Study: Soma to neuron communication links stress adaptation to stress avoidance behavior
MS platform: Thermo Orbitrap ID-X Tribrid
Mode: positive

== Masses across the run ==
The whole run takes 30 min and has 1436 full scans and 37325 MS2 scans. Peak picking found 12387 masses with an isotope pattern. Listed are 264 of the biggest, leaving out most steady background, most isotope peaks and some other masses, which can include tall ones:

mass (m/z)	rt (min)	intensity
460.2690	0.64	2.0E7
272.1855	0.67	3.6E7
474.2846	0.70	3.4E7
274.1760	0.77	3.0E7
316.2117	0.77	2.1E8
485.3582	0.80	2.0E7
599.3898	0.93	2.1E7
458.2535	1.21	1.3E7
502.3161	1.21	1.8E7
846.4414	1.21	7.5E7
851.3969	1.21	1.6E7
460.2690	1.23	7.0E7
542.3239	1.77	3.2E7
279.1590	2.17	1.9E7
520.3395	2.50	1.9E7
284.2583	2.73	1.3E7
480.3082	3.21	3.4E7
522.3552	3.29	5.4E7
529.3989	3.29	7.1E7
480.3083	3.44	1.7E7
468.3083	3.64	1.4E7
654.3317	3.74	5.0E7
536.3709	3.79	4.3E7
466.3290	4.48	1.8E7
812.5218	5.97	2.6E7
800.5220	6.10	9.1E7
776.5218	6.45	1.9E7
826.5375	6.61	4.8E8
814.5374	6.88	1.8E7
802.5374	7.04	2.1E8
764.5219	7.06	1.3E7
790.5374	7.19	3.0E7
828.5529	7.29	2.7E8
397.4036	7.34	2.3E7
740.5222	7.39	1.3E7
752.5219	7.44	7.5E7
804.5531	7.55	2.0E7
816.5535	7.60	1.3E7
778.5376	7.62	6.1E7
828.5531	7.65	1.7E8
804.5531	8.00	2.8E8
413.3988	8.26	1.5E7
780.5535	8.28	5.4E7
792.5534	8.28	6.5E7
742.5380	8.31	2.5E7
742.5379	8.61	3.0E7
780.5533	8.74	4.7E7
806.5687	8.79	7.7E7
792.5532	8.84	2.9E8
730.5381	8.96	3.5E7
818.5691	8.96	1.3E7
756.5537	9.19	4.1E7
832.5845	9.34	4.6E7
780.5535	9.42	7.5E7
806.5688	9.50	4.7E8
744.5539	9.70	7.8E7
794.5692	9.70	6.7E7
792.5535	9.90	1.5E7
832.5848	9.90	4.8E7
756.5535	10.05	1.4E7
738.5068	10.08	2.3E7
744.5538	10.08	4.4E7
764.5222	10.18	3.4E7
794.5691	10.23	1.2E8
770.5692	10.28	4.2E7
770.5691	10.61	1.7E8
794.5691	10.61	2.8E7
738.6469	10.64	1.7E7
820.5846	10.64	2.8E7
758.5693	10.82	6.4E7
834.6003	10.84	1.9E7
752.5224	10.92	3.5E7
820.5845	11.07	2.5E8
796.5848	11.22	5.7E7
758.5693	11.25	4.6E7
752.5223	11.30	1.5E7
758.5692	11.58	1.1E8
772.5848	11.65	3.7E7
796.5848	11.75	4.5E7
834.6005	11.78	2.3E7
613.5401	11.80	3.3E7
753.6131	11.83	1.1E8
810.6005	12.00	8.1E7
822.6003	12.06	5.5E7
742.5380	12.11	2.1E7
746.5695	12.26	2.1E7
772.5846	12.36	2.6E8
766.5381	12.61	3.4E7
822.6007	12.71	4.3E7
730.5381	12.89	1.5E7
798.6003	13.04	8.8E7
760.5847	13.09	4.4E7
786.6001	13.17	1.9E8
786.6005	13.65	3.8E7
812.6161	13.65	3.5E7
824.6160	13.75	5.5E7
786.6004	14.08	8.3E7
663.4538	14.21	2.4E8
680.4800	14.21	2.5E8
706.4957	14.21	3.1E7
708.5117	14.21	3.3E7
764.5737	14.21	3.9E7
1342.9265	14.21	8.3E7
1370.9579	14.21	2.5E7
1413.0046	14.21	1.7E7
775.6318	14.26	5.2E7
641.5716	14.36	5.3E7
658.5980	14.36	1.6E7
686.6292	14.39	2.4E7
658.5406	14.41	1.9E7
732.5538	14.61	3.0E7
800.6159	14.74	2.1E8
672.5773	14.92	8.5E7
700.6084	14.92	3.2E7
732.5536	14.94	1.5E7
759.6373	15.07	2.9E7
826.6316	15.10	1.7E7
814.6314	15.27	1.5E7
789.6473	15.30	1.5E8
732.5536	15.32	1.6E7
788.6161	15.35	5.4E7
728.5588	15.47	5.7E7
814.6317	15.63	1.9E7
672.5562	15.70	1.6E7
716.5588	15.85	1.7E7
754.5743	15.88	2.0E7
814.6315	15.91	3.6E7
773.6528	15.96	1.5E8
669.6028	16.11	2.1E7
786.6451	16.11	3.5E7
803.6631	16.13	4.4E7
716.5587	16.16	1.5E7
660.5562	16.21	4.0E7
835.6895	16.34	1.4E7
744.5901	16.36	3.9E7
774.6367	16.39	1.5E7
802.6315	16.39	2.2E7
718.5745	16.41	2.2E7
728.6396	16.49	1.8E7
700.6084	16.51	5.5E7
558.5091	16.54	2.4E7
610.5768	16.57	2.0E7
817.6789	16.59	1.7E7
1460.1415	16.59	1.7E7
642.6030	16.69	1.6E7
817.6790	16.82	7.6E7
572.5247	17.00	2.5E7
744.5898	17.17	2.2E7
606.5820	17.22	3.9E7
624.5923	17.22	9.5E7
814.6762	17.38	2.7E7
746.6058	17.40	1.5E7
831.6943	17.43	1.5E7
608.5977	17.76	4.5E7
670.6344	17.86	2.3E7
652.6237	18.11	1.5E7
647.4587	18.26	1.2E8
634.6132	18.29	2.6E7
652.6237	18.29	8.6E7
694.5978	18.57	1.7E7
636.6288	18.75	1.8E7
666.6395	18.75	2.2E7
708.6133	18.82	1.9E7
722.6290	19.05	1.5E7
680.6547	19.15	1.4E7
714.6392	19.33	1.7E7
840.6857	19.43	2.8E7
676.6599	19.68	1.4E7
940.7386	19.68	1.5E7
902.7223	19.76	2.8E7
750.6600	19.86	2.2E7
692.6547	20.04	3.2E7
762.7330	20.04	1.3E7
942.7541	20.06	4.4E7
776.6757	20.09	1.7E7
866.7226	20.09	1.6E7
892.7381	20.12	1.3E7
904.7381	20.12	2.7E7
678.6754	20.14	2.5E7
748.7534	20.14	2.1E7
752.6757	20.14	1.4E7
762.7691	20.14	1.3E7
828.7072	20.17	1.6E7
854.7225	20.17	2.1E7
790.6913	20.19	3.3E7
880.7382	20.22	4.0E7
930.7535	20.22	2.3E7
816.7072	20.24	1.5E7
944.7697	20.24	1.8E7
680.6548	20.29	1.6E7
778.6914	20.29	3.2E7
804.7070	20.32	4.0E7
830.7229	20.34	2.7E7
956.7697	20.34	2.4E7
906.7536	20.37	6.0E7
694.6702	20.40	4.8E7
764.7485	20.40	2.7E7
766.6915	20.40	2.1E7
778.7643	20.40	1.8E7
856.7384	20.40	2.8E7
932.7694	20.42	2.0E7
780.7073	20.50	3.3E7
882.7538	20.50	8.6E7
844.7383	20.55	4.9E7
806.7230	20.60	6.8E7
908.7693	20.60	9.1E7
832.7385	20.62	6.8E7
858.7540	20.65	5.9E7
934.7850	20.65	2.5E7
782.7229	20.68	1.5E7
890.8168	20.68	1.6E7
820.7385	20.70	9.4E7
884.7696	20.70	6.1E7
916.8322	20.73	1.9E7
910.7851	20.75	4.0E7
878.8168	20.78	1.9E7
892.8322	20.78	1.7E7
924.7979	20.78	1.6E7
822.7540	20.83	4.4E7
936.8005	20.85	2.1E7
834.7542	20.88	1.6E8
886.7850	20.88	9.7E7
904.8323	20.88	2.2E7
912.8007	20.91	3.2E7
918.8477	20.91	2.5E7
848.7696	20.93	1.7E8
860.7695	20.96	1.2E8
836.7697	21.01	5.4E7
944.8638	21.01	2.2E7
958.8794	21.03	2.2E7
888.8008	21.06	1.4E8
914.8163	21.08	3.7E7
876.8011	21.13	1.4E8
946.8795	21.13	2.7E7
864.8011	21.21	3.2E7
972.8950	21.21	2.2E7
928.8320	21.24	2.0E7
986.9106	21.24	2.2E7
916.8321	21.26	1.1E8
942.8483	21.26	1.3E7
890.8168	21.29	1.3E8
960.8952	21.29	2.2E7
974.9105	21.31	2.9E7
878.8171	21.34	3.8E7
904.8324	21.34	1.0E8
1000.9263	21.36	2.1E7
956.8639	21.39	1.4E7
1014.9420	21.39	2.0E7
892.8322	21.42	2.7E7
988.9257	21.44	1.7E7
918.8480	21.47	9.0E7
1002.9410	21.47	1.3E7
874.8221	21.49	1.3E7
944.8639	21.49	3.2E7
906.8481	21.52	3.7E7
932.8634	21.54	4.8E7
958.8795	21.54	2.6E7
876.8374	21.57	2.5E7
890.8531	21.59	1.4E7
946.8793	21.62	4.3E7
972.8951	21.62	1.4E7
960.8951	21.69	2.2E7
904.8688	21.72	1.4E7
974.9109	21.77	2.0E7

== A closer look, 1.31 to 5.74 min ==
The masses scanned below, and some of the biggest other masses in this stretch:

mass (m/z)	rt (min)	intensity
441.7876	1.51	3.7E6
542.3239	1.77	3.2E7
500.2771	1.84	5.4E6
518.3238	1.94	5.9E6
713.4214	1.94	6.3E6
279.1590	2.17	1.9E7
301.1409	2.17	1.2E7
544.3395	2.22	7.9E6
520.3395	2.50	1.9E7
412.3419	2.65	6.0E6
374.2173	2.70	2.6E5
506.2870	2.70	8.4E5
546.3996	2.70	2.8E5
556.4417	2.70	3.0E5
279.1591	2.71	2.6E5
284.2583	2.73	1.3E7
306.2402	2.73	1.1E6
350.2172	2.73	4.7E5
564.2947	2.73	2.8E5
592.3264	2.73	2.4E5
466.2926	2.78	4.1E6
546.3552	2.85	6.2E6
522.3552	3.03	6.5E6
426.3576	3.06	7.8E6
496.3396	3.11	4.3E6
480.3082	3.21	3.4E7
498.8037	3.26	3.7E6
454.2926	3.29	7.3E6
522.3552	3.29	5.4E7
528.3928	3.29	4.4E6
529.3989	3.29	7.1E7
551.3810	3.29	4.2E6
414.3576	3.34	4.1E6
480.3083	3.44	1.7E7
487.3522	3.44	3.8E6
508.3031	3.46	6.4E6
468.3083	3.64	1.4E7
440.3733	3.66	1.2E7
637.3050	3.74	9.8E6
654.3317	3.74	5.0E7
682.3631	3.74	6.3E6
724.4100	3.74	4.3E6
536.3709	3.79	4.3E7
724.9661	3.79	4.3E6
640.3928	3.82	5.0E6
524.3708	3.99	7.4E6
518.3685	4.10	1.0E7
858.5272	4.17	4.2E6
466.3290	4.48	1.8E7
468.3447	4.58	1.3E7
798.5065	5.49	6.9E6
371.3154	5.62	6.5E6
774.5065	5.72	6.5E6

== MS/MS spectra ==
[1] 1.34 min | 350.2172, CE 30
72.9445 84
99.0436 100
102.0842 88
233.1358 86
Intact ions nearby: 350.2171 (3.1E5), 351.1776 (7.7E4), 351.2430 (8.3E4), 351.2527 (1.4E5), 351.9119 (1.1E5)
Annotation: Tentative composition C16H32NO7+. This scan alone may not settle the call. Some main peaks are unassigned, so the spectrum may be mixed.

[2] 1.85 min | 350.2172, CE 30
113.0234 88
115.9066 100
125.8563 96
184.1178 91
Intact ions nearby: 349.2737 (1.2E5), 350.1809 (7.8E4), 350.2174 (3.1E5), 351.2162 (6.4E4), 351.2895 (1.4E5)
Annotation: Ion formula C16H32NO7+; adduct and structure open. This scan alone may not settle the call. Some main peaks are unassigned, so the spectrum may be mixed.

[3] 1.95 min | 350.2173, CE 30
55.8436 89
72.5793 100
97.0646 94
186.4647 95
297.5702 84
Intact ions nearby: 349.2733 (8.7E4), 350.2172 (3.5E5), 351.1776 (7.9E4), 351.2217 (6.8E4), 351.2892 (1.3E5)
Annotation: Ion formula C16H32NO7+; adduct and structure open. This scan alone may not settle the call. Some main peaks are unassigned, so the spectrum may be mixed.

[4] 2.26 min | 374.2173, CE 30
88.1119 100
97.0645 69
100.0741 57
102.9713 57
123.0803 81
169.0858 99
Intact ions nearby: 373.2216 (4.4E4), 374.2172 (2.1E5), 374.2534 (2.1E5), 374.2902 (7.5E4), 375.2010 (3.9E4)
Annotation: Tentative composition C18H32NO7+. This ion alone may not settle the call. The spectrum may be mixed.
Peak formulas, by exact mass:
  m/z 169.0858 C9H13O3+
  m/z 123.0803 C8H11O+
  m/z 97.0645 C6H9O+
  m/z 88.1119 C5H14N+

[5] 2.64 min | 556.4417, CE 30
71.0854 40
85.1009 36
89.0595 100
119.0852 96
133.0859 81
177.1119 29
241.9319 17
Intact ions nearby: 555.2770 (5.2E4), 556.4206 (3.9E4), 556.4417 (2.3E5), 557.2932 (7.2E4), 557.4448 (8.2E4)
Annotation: Likely Octaethylene glycol monododecyl ether, CCCCCCCCCCCCOCCOCCOCCOCCOCCOCCOCCOCCO or a close isomer (C28H58O9, [M+NH4]+).
Peak formulas, by exact mass:
  m/z 177.1119 C8H17O4+
  m/z 133.0859 C6H13O3+
  m/z 119.0852 C9H11+
  m/z 89.0595 C4H9O2+
  m/z 85.1009 C6H13+
  m/z 71.0854 C5H11+

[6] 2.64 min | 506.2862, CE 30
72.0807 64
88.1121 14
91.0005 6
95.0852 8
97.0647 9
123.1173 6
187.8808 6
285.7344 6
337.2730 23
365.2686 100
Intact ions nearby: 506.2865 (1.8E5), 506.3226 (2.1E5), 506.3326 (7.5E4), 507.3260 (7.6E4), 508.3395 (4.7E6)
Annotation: Candidate ion formulas, none certain: C26H40N3O7+, score 0.52. Top candidate: [M+H]+ of C26H39N3O7. Under C26H40N3O7+: fragments: 365.2686 C22H37O4+, 337.2730 C21H37O3+, 123.1173 C9H15+, 97.0647 C6H9O+, 95.0852 C7H11+, 88.1121 C5H14N+, 72.0807 C4H10N+. The spectrum may be mixed.

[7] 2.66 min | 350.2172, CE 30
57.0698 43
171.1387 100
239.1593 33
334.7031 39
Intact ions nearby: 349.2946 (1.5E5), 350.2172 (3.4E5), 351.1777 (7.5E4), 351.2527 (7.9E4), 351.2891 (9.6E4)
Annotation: Tentative composition C16H32NO7+. This scan alone may not settle the call.

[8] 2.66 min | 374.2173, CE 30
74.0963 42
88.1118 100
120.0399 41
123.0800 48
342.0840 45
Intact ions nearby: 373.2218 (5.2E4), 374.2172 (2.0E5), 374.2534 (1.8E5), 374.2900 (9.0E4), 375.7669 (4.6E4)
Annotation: Tentative composition C18H32NO7+. This scan alone may not settle the call. The spectrum may be mixed.
Peak formulas, by exact mass:
  m/z 123.0800 C8H11O+
  m/z 88.1118 C5H14N+
  m/z 74.0963 C4H12N+

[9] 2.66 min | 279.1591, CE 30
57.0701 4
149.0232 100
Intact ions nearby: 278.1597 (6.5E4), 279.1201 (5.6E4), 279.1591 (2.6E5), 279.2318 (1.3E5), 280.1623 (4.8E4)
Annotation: [M+H]+ of C16H22O4; a weak lead is Dibutyl phthalate, CCCCOC(=O)c1ccccc1C(=O)OCCCC or something close to it. Likely class: Benzene and substituted derivatives. The spectrum may be mixed.
Structure candidates for C16H22O4 [M+H]+, most likely first:
  0.32 Dibutyl phthalate, CCCCOC(=O)c1ccccc1C(=O)OCCCC
  0.09 Diisobutyl phthalate, CC(C)COC(=O)c1ccccc1C(=O)OCC(C)C
  0.06 Octyl hydrogen phthalate, CCCCCCCCOC(=O)c1ccccc1C(=O)O
  0.53 not listed
Peak formulas, by exact mass:
  m/z 149.0232 C8H5O3+ loss of C8H18O
  m/z 57.0701 C4H9+

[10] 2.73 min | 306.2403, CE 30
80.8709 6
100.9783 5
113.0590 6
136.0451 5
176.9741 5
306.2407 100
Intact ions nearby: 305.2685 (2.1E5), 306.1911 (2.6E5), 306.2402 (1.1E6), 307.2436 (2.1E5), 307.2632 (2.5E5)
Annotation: Ion formula C17H33NNaO2+; adduct and structure open. This ion alone may not settle the call.

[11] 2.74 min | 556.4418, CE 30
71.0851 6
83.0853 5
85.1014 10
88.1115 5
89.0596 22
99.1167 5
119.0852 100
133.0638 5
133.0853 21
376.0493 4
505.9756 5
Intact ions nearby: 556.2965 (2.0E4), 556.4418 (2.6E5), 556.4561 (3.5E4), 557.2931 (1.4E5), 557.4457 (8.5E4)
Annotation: Likely Octaethylene glycol monododecyl ether, CCCCCCCCCCCCOCCOCCOCCOCCOCCOCCOCCOCCO or a close isomer (C28H58O9, [M+NH4]+).
Peak formulas, by exact mass:
  m/z 133.0853 C6H13O3+
  m/z 133.0638 C9H9O+
  m/z 119.0852 C9H11+
  m/z 99.1167 C7H15+
  m/z 89.0596 C4H9O2+
  m/z 85.1014 C6H13+
  m/z 83.0853 C6H11+
  m/z 71.0851 C5H11+

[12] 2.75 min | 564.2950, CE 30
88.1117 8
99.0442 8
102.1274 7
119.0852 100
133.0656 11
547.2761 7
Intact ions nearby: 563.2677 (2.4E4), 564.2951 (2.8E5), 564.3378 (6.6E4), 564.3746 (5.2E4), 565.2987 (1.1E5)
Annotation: Fragments with one fitting formula: 119.0852 C9H11+, 102.1274 C6H16N+, 99.0442 C5H7O2+, 88.1117 C5H14N+.

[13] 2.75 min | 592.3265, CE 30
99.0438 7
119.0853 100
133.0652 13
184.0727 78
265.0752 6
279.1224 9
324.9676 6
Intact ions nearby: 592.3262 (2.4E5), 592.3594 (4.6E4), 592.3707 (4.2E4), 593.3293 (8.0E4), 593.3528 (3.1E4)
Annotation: Fragments with one fitting formula: 119.0853 C9H11+, 99.0438 C5H7O2+.

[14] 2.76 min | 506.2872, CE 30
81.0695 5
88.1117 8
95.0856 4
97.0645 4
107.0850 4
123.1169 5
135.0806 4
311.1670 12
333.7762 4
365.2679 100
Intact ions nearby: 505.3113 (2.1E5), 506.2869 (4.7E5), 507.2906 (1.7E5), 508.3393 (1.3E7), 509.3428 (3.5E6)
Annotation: Tentative composition C24H45NO8P+.
Peak formulas, by exact mass:
  m/z 365.2679 C22H37O4+ loss of C2H8NO4P
  m/z 135.0806 C9H11O+
  m/z 123.1169 C9H15+
  m/z 107.0850 C8H11+
  m/z 97.0645 C6H9O+
  m/z 95.0856 C7H11+
  m/z 88.1117 C5H14N+
  m/z 81.0695 C6H9+

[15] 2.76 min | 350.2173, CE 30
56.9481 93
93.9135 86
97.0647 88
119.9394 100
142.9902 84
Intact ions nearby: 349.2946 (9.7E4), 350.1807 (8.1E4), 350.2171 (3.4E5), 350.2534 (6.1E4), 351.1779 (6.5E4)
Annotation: Tentative composition C16H32NO7+. This scan alone may not settle the call. Some main peaks are unassigned, so the spectrum may be mixed.

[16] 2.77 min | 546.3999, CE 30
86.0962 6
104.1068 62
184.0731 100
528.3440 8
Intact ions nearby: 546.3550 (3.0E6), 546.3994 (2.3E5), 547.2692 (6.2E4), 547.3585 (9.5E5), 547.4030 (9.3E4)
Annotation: Fragments with one fitting formula: 104.1068 C5H14NO+, 86.0962 C5H12N+. The spectrum may be mixed.

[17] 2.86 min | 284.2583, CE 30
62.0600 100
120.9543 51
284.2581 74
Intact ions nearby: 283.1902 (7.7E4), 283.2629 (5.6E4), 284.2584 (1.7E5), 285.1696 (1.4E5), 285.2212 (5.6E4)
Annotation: Ion formula C17H34NO2+; adduct and structure open. This scan alone may not settle the call.
Peak formulas, by exact mass:
  m/z 284.2581 precursor
  m/z 62.0600 C2H8NO+

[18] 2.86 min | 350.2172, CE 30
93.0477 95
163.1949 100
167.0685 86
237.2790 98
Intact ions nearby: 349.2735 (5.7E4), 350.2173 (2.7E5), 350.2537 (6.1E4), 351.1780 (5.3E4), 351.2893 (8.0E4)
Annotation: Tentative composition C16H32NO7+. This scan alone may not settle the call. Some main peaks are unassigned, so the spectrum may be mixed.

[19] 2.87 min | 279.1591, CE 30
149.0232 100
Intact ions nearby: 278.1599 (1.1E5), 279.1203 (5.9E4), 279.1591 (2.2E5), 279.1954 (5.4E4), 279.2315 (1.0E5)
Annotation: Ion formula C16H23O4+; adduct and structure open. Likely class: Benzene and substituted derivatives.
Structure candidates for C16H22O4 [M+H]+, most likely first:
  0.26 Dibutyl phthalate, CCCCOC(=O)c1ccccc1C(=O)OCCCC
  0.06 Diisobutyl phthalate, CC(C)COC(=O)c1ccccc1C(=O)OCC(C)C
  0.06 Octyl hydrogen phthalate, CCCCCCCCOC(=O)c1ccccc1C(=O)O
  0.62 not listed
Peak formulas, by exact mass:
  m/z 149.0232 C8H5O3+ loss of C8H18O

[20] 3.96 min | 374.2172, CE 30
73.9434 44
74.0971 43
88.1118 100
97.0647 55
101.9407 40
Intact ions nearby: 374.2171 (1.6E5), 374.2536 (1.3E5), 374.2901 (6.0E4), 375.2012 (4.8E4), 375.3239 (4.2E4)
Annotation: Tentative composition C18H32NO7+. This ion alone may not settle the call. The spectrum may be mixed.
Peak formulas, by exact mass:
  m/z 97.0647 C6H9O+
  m/z 88.1118 C5H14N+
  m/z 74.0971 C4H12N+

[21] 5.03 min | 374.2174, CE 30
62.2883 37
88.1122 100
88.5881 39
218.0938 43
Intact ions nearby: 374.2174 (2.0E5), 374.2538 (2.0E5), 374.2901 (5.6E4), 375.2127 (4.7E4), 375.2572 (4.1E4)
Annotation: Tentative composition C18H32NO7+. This scan alone may not settle the call. Some main peaks are unassigned, so the spectrum may be mixed. The spectrum may be mixed.

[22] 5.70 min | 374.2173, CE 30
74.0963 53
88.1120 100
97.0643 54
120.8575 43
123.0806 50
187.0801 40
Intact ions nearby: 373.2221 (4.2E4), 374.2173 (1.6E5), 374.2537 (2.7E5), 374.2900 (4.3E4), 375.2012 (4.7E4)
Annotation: Tentative composition C18H32NO7+. This scan alone may not settle the call. The spectrum may be mixed.
Peak formulas, by exact mass:
  m/z 123.0806 C8H11O+
  m/z 97.0643 C6H9O+
  m/z 88.1120 C5H14N+
  m/z 74.0963 C4H12N+

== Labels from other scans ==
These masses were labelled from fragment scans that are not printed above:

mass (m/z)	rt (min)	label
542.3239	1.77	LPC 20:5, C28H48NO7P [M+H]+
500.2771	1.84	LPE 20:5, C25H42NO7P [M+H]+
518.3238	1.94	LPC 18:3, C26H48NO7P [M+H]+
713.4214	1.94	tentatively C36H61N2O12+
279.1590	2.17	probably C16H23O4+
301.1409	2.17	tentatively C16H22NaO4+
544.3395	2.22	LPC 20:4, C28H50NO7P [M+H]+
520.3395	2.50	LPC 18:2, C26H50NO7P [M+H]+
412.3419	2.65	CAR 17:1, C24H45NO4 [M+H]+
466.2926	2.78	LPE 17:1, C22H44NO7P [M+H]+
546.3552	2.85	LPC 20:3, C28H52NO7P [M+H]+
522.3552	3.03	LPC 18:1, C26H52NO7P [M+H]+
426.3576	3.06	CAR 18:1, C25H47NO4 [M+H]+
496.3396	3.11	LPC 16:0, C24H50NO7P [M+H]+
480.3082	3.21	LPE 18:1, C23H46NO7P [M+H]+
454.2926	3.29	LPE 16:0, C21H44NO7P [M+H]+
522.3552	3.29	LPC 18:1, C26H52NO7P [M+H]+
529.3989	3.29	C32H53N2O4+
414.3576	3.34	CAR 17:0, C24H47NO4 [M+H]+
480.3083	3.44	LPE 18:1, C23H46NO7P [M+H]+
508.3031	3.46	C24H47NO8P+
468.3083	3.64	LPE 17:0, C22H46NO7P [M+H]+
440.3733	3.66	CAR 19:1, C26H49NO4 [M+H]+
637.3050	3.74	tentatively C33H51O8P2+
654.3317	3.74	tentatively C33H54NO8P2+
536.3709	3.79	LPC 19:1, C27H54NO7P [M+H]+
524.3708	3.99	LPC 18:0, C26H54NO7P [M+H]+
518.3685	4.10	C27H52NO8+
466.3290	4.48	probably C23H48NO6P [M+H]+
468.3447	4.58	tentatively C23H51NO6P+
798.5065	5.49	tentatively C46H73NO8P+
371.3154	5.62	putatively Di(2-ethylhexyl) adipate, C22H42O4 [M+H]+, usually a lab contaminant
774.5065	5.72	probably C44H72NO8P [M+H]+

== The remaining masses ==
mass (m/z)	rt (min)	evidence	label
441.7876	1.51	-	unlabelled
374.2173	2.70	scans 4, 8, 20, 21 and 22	tentatively C18H32NO7+ (the spectrum may be mixed)
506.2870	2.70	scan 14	tentatively C24H45NO8P+
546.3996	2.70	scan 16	unlabelled
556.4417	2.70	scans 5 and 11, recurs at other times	likely Octaethylene glycol monododecyl ether or an isomer, C28H58O9 [M+NH4]+, usually a lab contaminant (perhaps background, or a peak's tail)
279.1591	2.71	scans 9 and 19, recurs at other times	tentatively Dibutyl phthalate or an isomer, C16H22O4 [M+H]+ (the spectrum may be mixed), usually a lab contaminant (perhaps background, or a peak's tail)
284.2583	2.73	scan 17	probably C17H34NO2+
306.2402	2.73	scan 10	probably C17H33NNaO2+
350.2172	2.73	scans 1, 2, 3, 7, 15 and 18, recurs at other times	tentatively C16H32NO7+ (the spectrum may be mixed) (perhaps background, or a peak's tail)
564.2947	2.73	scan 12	unlabelled
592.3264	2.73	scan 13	unlabelled
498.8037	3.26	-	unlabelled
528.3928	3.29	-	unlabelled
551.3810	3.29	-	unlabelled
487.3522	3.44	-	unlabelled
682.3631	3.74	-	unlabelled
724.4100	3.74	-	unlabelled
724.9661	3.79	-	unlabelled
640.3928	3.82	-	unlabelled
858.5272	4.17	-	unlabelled